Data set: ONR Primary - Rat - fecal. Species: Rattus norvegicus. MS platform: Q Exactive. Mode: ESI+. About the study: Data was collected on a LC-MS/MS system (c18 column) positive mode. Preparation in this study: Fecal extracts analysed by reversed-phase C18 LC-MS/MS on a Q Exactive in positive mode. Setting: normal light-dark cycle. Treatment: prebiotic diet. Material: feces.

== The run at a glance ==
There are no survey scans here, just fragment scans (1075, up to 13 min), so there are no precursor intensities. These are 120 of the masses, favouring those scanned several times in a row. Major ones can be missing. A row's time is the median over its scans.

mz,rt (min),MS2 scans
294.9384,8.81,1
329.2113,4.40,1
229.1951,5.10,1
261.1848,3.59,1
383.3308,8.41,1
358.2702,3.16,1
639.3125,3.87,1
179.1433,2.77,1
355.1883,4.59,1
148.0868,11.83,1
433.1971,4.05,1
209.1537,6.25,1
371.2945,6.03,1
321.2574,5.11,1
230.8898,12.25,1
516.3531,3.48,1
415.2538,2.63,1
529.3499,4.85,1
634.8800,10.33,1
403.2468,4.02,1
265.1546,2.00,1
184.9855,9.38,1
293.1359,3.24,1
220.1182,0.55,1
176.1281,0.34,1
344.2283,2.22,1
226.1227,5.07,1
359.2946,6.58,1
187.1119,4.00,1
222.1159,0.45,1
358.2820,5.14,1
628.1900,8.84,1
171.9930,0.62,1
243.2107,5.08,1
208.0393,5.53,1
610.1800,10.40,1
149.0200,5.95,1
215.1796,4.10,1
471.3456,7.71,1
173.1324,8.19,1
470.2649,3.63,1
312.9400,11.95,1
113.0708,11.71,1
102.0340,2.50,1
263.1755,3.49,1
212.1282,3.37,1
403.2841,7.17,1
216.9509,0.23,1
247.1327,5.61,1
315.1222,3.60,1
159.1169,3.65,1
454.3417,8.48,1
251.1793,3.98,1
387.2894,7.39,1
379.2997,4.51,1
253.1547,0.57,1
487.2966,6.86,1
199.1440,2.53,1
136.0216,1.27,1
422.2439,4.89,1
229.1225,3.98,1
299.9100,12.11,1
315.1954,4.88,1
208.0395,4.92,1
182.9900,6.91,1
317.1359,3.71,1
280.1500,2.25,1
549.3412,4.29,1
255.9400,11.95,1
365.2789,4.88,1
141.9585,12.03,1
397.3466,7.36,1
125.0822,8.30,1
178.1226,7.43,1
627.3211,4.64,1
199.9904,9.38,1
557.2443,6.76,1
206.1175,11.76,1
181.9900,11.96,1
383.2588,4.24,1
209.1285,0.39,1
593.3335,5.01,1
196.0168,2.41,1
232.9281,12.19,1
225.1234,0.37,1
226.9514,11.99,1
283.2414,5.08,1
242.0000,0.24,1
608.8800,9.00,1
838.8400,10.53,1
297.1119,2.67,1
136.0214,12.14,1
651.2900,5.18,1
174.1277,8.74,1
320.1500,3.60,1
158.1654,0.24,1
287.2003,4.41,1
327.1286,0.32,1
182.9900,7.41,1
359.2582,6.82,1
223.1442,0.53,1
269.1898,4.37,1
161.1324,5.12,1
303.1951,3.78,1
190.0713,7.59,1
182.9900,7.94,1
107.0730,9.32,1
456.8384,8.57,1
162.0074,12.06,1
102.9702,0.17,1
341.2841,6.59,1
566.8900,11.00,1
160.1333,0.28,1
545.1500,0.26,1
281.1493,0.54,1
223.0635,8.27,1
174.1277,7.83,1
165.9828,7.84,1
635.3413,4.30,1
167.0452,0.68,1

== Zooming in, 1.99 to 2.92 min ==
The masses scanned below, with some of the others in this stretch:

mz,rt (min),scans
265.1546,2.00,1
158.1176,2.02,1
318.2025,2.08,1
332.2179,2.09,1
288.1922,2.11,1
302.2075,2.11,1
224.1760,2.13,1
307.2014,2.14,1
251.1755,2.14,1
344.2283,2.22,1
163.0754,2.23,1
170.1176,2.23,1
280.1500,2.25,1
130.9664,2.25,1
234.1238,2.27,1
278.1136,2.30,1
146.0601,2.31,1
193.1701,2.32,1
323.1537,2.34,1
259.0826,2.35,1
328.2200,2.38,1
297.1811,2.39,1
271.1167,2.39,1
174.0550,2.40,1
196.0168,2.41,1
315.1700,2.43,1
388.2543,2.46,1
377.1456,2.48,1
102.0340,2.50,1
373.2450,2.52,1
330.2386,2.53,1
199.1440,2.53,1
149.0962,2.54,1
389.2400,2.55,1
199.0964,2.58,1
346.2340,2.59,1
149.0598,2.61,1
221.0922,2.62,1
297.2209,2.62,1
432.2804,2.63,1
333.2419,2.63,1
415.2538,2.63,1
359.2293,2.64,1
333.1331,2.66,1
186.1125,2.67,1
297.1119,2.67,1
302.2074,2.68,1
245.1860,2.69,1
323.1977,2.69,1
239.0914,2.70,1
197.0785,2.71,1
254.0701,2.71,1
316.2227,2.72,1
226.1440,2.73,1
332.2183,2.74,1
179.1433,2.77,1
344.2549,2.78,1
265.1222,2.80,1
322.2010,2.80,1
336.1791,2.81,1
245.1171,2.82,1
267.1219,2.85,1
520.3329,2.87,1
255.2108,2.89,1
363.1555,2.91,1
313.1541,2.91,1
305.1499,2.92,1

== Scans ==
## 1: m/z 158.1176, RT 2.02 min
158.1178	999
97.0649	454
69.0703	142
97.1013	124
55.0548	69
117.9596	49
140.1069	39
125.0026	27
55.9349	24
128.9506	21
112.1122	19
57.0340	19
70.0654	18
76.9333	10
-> Ion formula C8H16NO2+; adduct and structure open.
Assigned peaks:
  55.0548 C4H7+
  57.0340 C3H5O+
  69.0703 C5H9+ (loss of C3H7NO2)
  70.0654 C4H8N+ (loss of C4H8O2)
  97.0649 C6H9O+ (loss of C2H7NO)
  97.1013 C7H13+ (loss of CH3NO2)
  112.1122 C7H14N+ (loss of CH2O2)
  140.1069 C8H14NO+ (loss of H2O)
  158.1178 C8H16NO2+ precursor

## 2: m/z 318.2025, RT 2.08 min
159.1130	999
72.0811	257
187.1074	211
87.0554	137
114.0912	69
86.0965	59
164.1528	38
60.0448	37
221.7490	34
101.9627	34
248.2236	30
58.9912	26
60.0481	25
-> C14H28N3O5+; most likely C14H27N3O5 as [M+H]+. No structure assigned.
Assigned peaks:
  72.0811 C4H10N+
  86.0965 C5H12N+
  87.0554 C3H7N2O+
  114.0912 C6H12NO+
  159.1130 C7H15N2O2+
  187.1074 C8H15N2O3+
Chance of each structure for C14H27N3O5 [M+H]+:
  Ser-Val-Leu, CC(C)CC(NC(=O)C(NC(=O)C(N)CO)C(C)C)C(=O)O (0.15)
  Ser-Val-Ile, CCC(C)C(NC(=O)C(NC(=O)C(N)CO)C(C)C)C(=O)O (0.12)
  none of these (0.73)

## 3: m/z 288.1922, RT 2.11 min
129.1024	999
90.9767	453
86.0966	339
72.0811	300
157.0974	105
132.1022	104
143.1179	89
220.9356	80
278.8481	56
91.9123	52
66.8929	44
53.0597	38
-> C13H26N3O4+; most likely C13H25N3O4 as [M+H]+. No structure assigned. Class: Carboxylic acids and derivatives.
Assigned peaks:
  72.0811 C4H10N+
  86.0966 C5H12N+
  129.1024 C6H13N2O+
  132.1022 C6H14NO2+
  143.1179 C7H15N2O+
  157.0974 C7H13N2O2+
Chance of each structure for C13H25N3O4 [M+H]+:
  Gly-Val-Leu, CC(C)CC(NC(=O)C(NC(=O)CN)C(C)C)C(=O)O (0.32)
  Gly-Val-Ile, CCC(C)C(NC(=O)C(NC(=O)CN)C(C)C)C(=O)O (0.07)
  none of these (0.61)

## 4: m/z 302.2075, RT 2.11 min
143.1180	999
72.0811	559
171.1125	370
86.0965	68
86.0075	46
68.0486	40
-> C14H28N3O4+; most likely C14H27N3O4 as [M+H]+. No structure assigned.
Assigned peaks:
  68.0486 C4H6N+
  72.0811 C4H10N+
  86.0965 C5H12N+
  143.1180 C7H15N2O+
  171.1125 C8H15N2O2+
Chance of each structure for C14H27N3O4 [M+H]+:
  Ala-Val-Ile, CCC(C)C(NC(=O)C(NC(=O)C(C)N)C(C)C)C(=O)O (0.17)
  Ala-Val-Leu, CC(C)CC(NC(=O)C(NC(=O)C(C)N)C(C)C)C(=O)O (0.12)
  none of these (0.71)

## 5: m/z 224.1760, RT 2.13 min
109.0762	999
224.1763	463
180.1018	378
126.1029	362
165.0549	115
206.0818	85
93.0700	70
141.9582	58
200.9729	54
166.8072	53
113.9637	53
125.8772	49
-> Ion formula probably C12H22N3O+. This spectrum alone may not be enough to confirm it.
Assigned peaks:
  93.0700 C7H9+
  109.0762 C6H9N2+
  126.1029 C6H12N3+ (loss of C6H10O)
  224.1763 C12H22N3O+ precursor

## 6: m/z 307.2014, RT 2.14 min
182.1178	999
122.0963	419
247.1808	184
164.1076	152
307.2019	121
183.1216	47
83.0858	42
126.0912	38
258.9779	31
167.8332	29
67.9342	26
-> Ion formula probably C17H27N2O3+.
Assigned peaks:
  83.0858 C6H11+
  122.0963 C8H12N+
  164.1076 C10H14NO+
  182.1178 C10H16NO2+
  247.1808 C15H23N2O+ (loss of C2H4O2)
  307.2019 C17H27N2O3+ precursor

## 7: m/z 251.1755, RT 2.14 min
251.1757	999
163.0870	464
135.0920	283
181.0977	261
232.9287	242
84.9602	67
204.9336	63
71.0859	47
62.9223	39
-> C14H23N2O2+; most likely C14H22N2O2 as [M+H]+. No structure assigned. Class: Benzene and substituted derivatives.
Assigned peaks:
  71.0859 C5H11+
  135.0920 C8H11N2+
  163.0870 C9H11N2O+ (loss of C5H12O)
  181.0977 C9H13N2O2+ (loss of C5H10)
  251.1757 C14H23N2O2+ precursor

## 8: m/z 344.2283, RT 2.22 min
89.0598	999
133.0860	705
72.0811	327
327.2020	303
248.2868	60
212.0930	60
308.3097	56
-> Ion formula C14H34NO8+; adduct and structure open.
Assigned peaks:
  89.0598 C4H9O2+
  133.0860 C6H13O3+
  327.2020 C14H31O8+ (loss of NH3)

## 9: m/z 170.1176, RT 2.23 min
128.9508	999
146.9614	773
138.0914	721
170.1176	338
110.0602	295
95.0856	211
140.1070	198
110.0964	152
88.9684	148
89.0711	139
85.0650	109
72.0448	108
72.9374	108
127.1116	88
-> C9H16NO2+; most likely C9H15NO2 as [M+H]+. No structure assigned.

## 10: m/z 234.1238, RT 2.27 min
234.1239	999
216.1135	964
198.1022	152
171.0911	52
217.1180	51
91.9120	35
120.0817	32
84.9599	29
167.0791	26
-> Ion formula probably C12H16N3O2+.
Assigned peaks:
  171.0911 C11H11N2+ (loss of CH5NO2)
  198.1022 C12H12N3+ (loss of 2 H2O)
  216.1135 C12H14N3O+ (loss of H2O)
  234.1239 C12H16N3O2+ precursor

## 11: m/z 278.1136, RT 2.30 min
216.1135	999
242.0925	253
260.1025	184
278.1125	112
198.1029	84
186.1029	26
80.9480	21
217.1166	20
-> C13H16N3O4+; most likely C13H15N3O4 as [M+H]+. No structure assigned.
Assigned peaks:
  198.1029 C12H12N3+ (loss of CH4O4)
  216.1135 C12H14N3O+ (loss of CH2O3)
  242.0925 C13H12N3O2+ (loss of 2 H2O)
  260.1025 C13H14N3O3+ (loss of H2O)
  278.1125 C13H16N3O4+ precursor

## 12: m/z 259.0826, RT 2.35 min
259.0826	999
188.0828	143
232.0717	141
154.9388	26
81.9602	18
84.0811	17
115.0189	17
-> C12H11N4O3+; most likely C12H10N4O3 as [M+H]+. No structure assigned.
Assigned peaks:
  188.0828 C10H10N3O+ (loss of C2HNO2)
  232.0717 C11H10N3O3+ (loss of HCN)
  259.0826 C12H11N4O3+ precursor
Chance of each structure for C12H10N4O3 [M+H]+:
  8-methoxy-7-methyl-1H-benzo[g]pteridine-2,4-dione, COc1cc2nc3[nH]c(=O)[nH]c(=O)c3nc2cc1C (0.09)
  11-hydroxylumichrome, Cc1cc2nc3[nH]c(=O)[nH]c(=O)c3nc2cc1CO (0.07)
  none of these (0.84)

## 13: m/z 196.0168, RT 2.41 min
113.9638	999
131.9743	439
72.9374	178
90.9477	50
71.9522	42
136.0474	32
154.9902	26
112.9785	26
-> Likely inorganic or metal-containing ion.

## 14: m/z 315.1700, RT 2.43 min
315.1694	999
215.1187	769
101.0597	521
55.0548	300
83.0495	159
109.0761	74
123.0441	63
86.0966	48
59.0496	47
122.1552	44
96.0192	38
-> Ion formula probably C18H23N2O3+.
Assigned peaks:
  55.0548 C4H7+
  59.0496 C3H7O+
  83.0495 C5H7O+
  86.0966 C5H12N+
  101.0597 C5H9O2+
  109.0761 C6H9N2+
  123.0441 C7H7O2+
  215.1187 C13H15N2O+
  315.1694 C18H23N2O3+ precursor

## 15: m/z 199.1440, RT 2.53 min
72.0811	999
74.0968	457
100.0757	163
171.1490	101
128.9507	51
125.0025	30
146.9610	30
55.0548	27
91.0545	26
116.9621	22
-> Ion formula C10H19N2O2+; adduct and structure open.
Assigned peaks:
  72.0811 C4H10N+
  74.0968 C4H12N+
  100.0757 C5H10NO+ (loss of C5H9NO)
  171.1490 C9H19N2O+ (loss of CO)
Chance of each structure:
  3,6-Diisopropylpiperazine-2,5-dione, CC(C)C1NC(=O)C(C(C)C)NC1=O as [M+H]+ (0.18)
  3-propan-2-yl-6-propylpiperazine-2,5-dione, CCCC1NC(=O)C(C(C)C)NC1=O as [M+H]+ (0.04)
  Valylvaline, CC(C)C(N)C(=O)NC(C(=O)O)C(C)C as [M+H-H2O]+ (0.04)
  none of these (0.74)

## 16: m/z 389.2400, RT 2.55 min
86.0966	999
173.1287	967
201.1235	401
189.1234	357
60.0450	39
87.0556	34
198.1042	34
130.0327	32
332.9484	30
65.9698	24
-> C17H33N4O6+; most likely C17H32N4O6 as [M+H]+. No structure assigned. Class: Polypeptides.
Assigned peaks:
  86.0966 C5H12N+
  173.1287 C8H17N2O2+
  189.1234 C8H17N2O3+
  201.1235 C9H17N2O3+
Chance of each structure for C17H32N4O6 [M+H]+:
  CC(C)CC(NC(=O)C(N)CO)C(=O)NC(CC(C)C)C(=O)NCC(=O)O (in silico) (0.12)
  CCC(C)C(NC(=O)C(N)CO)C(=O)NC(CC(C)C)C(=O)NCC(=O)O (in silico) (0.03)
  none of these (0.85)

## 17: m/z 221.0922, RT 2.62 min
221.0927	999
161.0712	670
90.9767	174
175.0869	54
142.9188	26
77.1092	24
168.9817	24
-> C11H13N2O3+; most likely C11H12N2O3 as [M+H]+. No structure assigned.
Assigned peaks:
  161.0712 C9H9N2O+ (loss of C2H4O2)
  175.0869 C10H11N2O+ (loss of CH2O2)
  221.0927 C11H13N2O3+ precursor

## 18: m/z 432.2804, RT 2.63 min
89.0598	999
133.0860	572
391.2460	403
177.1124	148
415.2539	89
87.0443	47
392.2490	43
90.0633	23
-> Likely Nonaethylene glycol, OCCOCCOCCOCCOCCOCCOCCOCCOCCO (C18H38O10, [M+NH4]+). Class: Organooxygen compounds.
Assigned peaks:
  87.0443 C4H7O2+
  89.0598 C4H9O2+ (piece *CCOCCO)
  133.0860 C6H13O3+ (piece *CCOCCOCCO)
  177.1124 C8H17O4+ (piece *CCOCCOCCOCCO)
  415.2539 C18H39O10+ (loss of NH3)
Chance of each structure for C18H38O10 [M+NH4]+:
  Nonaethylene glycol, OCCOCCOCCOCCOCCOCCOCCOCCOCCO (0.86)
  none of these (0.14)

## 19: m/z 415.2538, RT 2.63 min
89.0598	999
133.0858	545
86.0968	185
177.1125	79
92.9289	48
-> Elutes with scan 18, and the two masses fit one molecule, C18H38O10, as [M+NH4]+ there and [M+H]+ here. Going by this scan only: Small ions: 133.0858 C6H13O3+, 89.0598 C4H9O2+, 86.0968 C5H12N+. Often a marker: 133.0858 (polyethylene glycol unit), 89.0598 (polyethylene glycol unit), 86.0968 (leucine or isoleucine immonium); isomers are possible. Formula: undetermined. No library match.

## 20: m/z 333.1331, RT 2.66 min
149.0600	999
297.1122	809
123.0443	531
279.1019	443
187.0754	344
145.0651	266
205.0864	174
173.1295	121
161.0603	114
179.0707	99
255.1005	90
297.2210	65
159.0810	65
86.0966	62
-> Ion formula C18H21O6+; adduct and structure open.
Assigned peaks:
  123.0443 C7H7O2+
  145.0651 C10H9O+
  149.0600 C9H9O2+
  159.0810 C11H11O+
  161.0603 C10H9O2+
  179.0707 C10H11O3+
  187.0754 C12H11O2+
  205.0864 C12H13O3+
  279.1019 C18H15O3+ (loss of 3 H2O)
  297.1122 C18H17O4+ (loss of 2 H2O)

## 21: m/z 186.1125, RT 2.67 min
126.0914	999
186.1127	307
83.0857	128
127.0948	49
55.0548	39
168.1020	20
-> Ion formula C9H16NO3+; adduct and structure open.
Assigned peaks:
  83.0857 C6H11+
  126.0914 C7H12NO+ (loss of C2H4O2)
  186.1127 C9H16NO3+ precursor

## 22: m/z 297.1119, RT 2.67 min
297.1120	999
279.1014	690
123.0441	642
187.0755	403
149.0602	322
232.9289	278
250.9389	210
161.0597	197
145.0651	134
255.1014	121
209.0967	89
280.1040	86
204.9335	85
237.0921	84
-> Ion formula C18H17O4+; adduct and structure open.
Assigned peaks:
  123.0441 C7H7O2+
  145.0651 C10H9O+
  149.0602 C9H9O2+
  161.0597 C10H9O2+
  187.0755 C12H11O2+
  209.0967 C15H13O+ (loss of C3H4O3)
  237.0921 C16H13O2+ (loss of C2H4O2)
  255.1014 C16H15O3+ (loss of C2H2O)
  279.1014 C18H15O3+ (loss of H2O)
  297.1120 C18H17O4+ precursor

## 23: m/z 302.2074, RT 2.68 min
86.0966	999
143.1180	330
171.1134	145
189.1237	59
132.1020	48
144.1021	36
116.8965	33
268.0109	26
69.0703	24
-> C14H28N3O4+; most likely C14H27N3O4 as [M+H]+. No structure assigned.
Assigned peaks:
  86.0966 C5H12N+
  132.1020 C6H14NO2+
  143.1180 C7H15N2O+
  171.1134 C8H15N2O2+
  189.1237 C8H17N2O3+
Chance of each structure for C14H27N3O4 [M+H]+:
  Gly-Ile-Ile, CCC(C)C(NC(=O)C(NC(=O)CN)C(C)CC)C(=O)O (0.17)
  Gly-Leu-Ile, CCC(C)C(NC(=O)C(CC(C)C)NC(=O)CN)C(=O)O (0.05)
  Gly-Ile-Leu, CCC(C)C(NC(=O)CN)C(=O)NC(CC(C)C)C(=O)O (0.04)
  none of these (0.74)

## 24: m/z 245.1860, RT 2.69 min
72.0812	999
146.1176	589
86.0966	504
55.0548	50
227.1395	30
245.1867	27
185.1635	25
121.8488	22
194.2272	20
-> C12H25N2O3+; most likely C12H24N2O3 as [M+H]+. No structure assigned.
Assigned peaks:
  55.0548 C4H7+
  72.0812 C4H10N+
  86.0966 C5H12N+
  146.1176 C7H16NO2+ (loss of C5H9NO)
  245.1867 C12H25N2O3+ precursor

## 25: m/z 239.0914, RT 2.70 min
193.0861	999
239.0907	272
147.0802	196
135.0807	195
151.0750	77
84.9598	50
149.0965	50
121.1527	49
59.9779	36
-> C12H15O5+; most likely C12H14O5 as [M+H]+. No structure assigned.
Assigned peaks:
  135.0807 C9H11O+
  147.0802 C10H11O+ (loss of C2H4O4)
  149.0965 C10H13O+ (loss of C2H2O4)
  151.0750 C9H11O2+ (loss of C3H4O3)
  193.0861 C11H13O3+ (loss of CH2O2)
  239.0907 C12H15O5+ precursor

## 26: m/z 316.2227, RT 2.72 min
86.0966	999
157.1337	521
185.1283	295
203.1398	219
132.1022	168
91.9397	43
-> C15H30N3O4+; most likely C15H29N3O4 as [M+H]+. No structure assigned.
Assigned peaks:
  86.0966 C5H12N+
  132.1022 C6H14NO2+
  157.1337 C8H17N2O+
  185.1283 C9H17N2O2+
  203.1398 C9H19N2O3+
Chance of each structure for C15H29N3O4 [M+H]+:
  Leu-Ala-Leu, CC(C)CC(N)C(=O)NC(C)C(=O)NC(CC(C)C)C(=O)O (0.13)
  none of these (0.87)

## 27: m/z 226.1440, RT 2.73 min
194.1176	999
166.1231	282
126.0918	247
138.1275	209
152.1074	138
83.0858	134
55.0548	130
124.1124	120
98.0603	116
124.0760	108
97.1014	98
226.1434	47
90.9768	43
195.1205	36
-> C12H20NO3+; most likely C12H19NO3 as [M+H]+. No structure assigned.
Assigned peaks:
  55.0548 C4H7+
  83.0858 C6H11+
  97.1014 C7H13+
  98.0603 C5H8NO+
  124.0760 C7H10NO+
  124.1124 C8H14N+
  126.0918 C7H12NO+
  138.1275 C9H16N+ (loss of C3H4O3)
  152.1074 C9H14NO+ (loss of C3H6O2)
  166.1231 C10H16NO+ (loss of C2H4O2)
  194.1176 C11H16NO2+ (loss of CH4O)
  226.1434 C12H20NO3+ precursor

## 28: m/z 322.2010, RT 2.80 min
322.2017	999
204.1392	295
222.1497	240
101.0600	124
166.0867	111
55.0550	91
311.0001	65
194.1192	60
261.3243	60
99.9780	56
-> Ion formula probably C18H28NO4+.
Assigned peaks:
  55.0550 C4H7+
  101.0600 C5H9O2+
  166.0867 C9H12NO2+
  204.1392 C13H18NO+
  222.1497 C13H20NO2+
  322.2017 C18H28NO4+ precursor

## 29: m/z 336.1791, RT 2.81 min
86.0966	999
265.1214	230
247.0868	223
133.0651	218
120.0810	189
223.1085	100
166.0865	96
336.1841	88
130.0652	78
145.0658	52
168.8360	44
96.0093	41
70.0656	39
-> Small ions: 130.0652 C9H8N+, 120.0810 C8H10N+, 86.0966 C5H12N+. Often a marker: 120.0810 (phenylalanine immonium), 86.0966 (leucine or isoleucine immonium); isomers are possible. Formula: undetermined. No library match.

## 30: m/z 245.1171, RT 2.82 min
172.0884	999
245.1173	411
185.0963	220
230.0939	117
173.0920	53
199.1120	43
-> Ion formula C15H17O3+; adduct and structure open.
Assigned peaks:
  172.0884 C12H12O+•
  185.0963 C13H13O+ (loss of C2H4O2)
  199.1120 C14H15O+ (loss of CH2O2)
  230.0939 C14H14O3+•
  245.1173 C15H17O3+ precursor

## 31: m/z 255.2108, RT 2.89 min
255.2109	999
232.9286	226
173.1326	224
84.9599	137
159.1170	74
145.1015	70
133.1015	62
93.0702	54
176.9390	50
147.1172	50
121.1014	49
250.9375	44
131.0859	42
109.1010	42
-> Ion formula C19H27+; adduct and structure open.
Assigned peaks:
  93.0702 C7H9+
  109.1010 C8H13+
  121.1014 C9H13+
  131.0859 C10H11+
  133.1015 C10H13+
  145.1015 C11H13+
  147.1172 C11H15+
  159.1170 C12H15+ (loss of C7H12)
  173.1326 C13H17+ (loss of C6H10)
  255.2109 C19H27+ precursor
Chance of each structure for C19H30O2 [M+H-2H2O]+:
  CC12C=CCC1C1C(O)CC3CC(O)CCC3(C)C1CC2 (0.07)
  CC12C=CC3C(CCC4CC(O)CCC43C)C1CCC2O (0.05)
  Cetadiol, CC12CCC3C(CC=C4CC(O)CCC43C)C1CC(O)C2 (0.03)
  none of these (0.85)

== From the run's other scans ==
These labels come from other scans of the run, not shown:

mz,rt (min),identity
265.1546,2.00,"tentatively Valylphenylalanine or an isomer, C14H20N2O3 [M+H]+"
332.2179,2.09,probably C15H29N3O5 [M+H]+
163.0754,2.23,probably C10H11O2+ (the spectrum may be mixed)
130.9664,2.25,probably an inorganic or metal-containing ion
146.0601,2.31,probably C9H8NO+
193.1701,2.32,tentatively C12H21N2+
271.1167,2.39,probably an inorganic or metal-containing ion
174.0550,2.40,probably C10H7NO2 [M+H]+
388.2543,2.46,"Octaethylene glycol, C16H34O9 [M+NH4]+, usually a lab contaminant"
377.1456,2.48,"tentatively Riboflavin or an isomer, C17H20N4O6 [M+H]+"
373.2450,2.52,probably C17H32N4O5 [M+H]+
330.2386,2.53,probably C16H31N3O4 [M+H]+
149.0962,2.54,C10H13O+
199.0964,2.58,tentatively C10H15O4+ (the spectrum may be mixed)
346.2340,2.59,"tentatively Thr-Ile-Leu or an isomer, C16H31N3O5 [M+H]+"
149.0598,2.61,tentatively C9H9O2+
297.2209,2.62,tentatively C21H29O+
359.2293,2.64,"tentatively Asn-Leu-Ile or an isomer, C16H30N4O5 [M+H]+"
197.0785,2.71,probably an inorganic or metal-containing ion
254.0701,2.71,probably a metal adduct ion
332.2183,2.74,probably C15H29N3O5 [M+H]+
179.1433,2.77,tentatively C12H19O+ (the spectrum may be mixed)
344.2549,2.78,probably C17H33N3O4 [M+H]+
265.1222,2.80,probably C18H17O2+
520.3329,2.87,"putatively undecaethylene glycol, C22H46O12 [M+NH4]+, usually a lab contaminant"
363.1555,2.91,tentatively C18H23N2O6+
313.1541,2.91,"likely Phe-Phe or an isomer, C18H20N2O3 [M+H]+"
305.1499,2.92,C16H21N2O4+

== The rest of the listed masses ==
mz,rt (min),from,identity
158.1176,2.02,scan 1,C8H16NO2+
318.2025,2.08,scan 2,probably C14H27N3O5 [M+H]+
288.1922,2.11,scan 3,probably C13H25N3O4 [M+H]+
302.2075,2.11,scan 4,probably C14H27N3O4 [M+H]+
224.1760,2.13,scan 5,tentatively C12H22N3O+
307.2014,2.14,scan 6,tentatively C17H27N2O3+
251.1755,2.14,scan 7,probably C14H22N2O2 [M+H]+
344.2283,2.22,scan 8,C14H34NO8+
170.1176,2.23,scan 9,probably C9H15NO2 [M+H]+
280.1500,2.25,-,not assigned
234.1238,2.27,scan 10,tentatively C12H16N3O2+
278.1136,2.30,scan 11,probably C13H15N3O4 [M+H]+
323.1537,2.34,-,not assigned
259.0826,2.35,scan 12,probably C12H10N4O3 [M+H]+
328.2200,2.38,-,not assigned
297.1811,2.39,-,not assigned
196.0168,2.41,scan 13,probably an inorganic or metal-containing ion
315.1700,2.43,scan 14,tentatively C18H23N2O3+
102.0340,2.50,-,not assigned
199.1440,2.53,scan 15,C10H19N2O2+
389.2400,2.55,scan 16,probably C17H32N4O6 [M+H]+
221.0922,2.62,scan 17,probably C11H12N2O3 [M+H]+
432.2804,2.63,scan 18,"likely Nonaethylene glycol, C18H38O10 [M+NH4]+, usually a lab contaminant"
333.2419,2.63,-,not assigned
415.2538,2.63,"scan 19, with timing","probably [M+H]+ of the molecule that gives 432.2804 (likely Nonaethylene glycol), usually a lab contaminant"
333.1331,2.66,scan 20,C18H21O6+
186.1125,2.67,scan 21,C9H16NO3+
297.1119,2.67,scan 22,C18H17O4+
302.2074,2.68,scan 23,probably C14H27N3O4 [M+H]+
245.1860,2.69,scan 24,probably C12H24N2O3 [M+H]+
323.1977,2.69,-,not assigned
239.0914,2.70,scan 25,probably C12H14O5 [M+H]+
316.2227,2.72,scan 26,probably C15H29N3O4 [M+H]+
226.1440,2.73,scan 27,probably C12H19NO3 [M+H]+
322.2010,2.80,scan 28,tentatively C18H28NO4+
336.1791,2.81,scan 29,not assigned
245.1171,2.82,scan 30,C15H17O3+
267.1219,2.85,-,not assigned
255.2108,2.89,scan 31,C19H27+

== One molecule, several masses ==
- At 2.63 min, 2 masses probably come from one molecule, likely Nonaethylene glycol (C18H38O10), usually a lab contaminant: 432.2804 [M+NH4]+ and 415.2538 [M+H]+.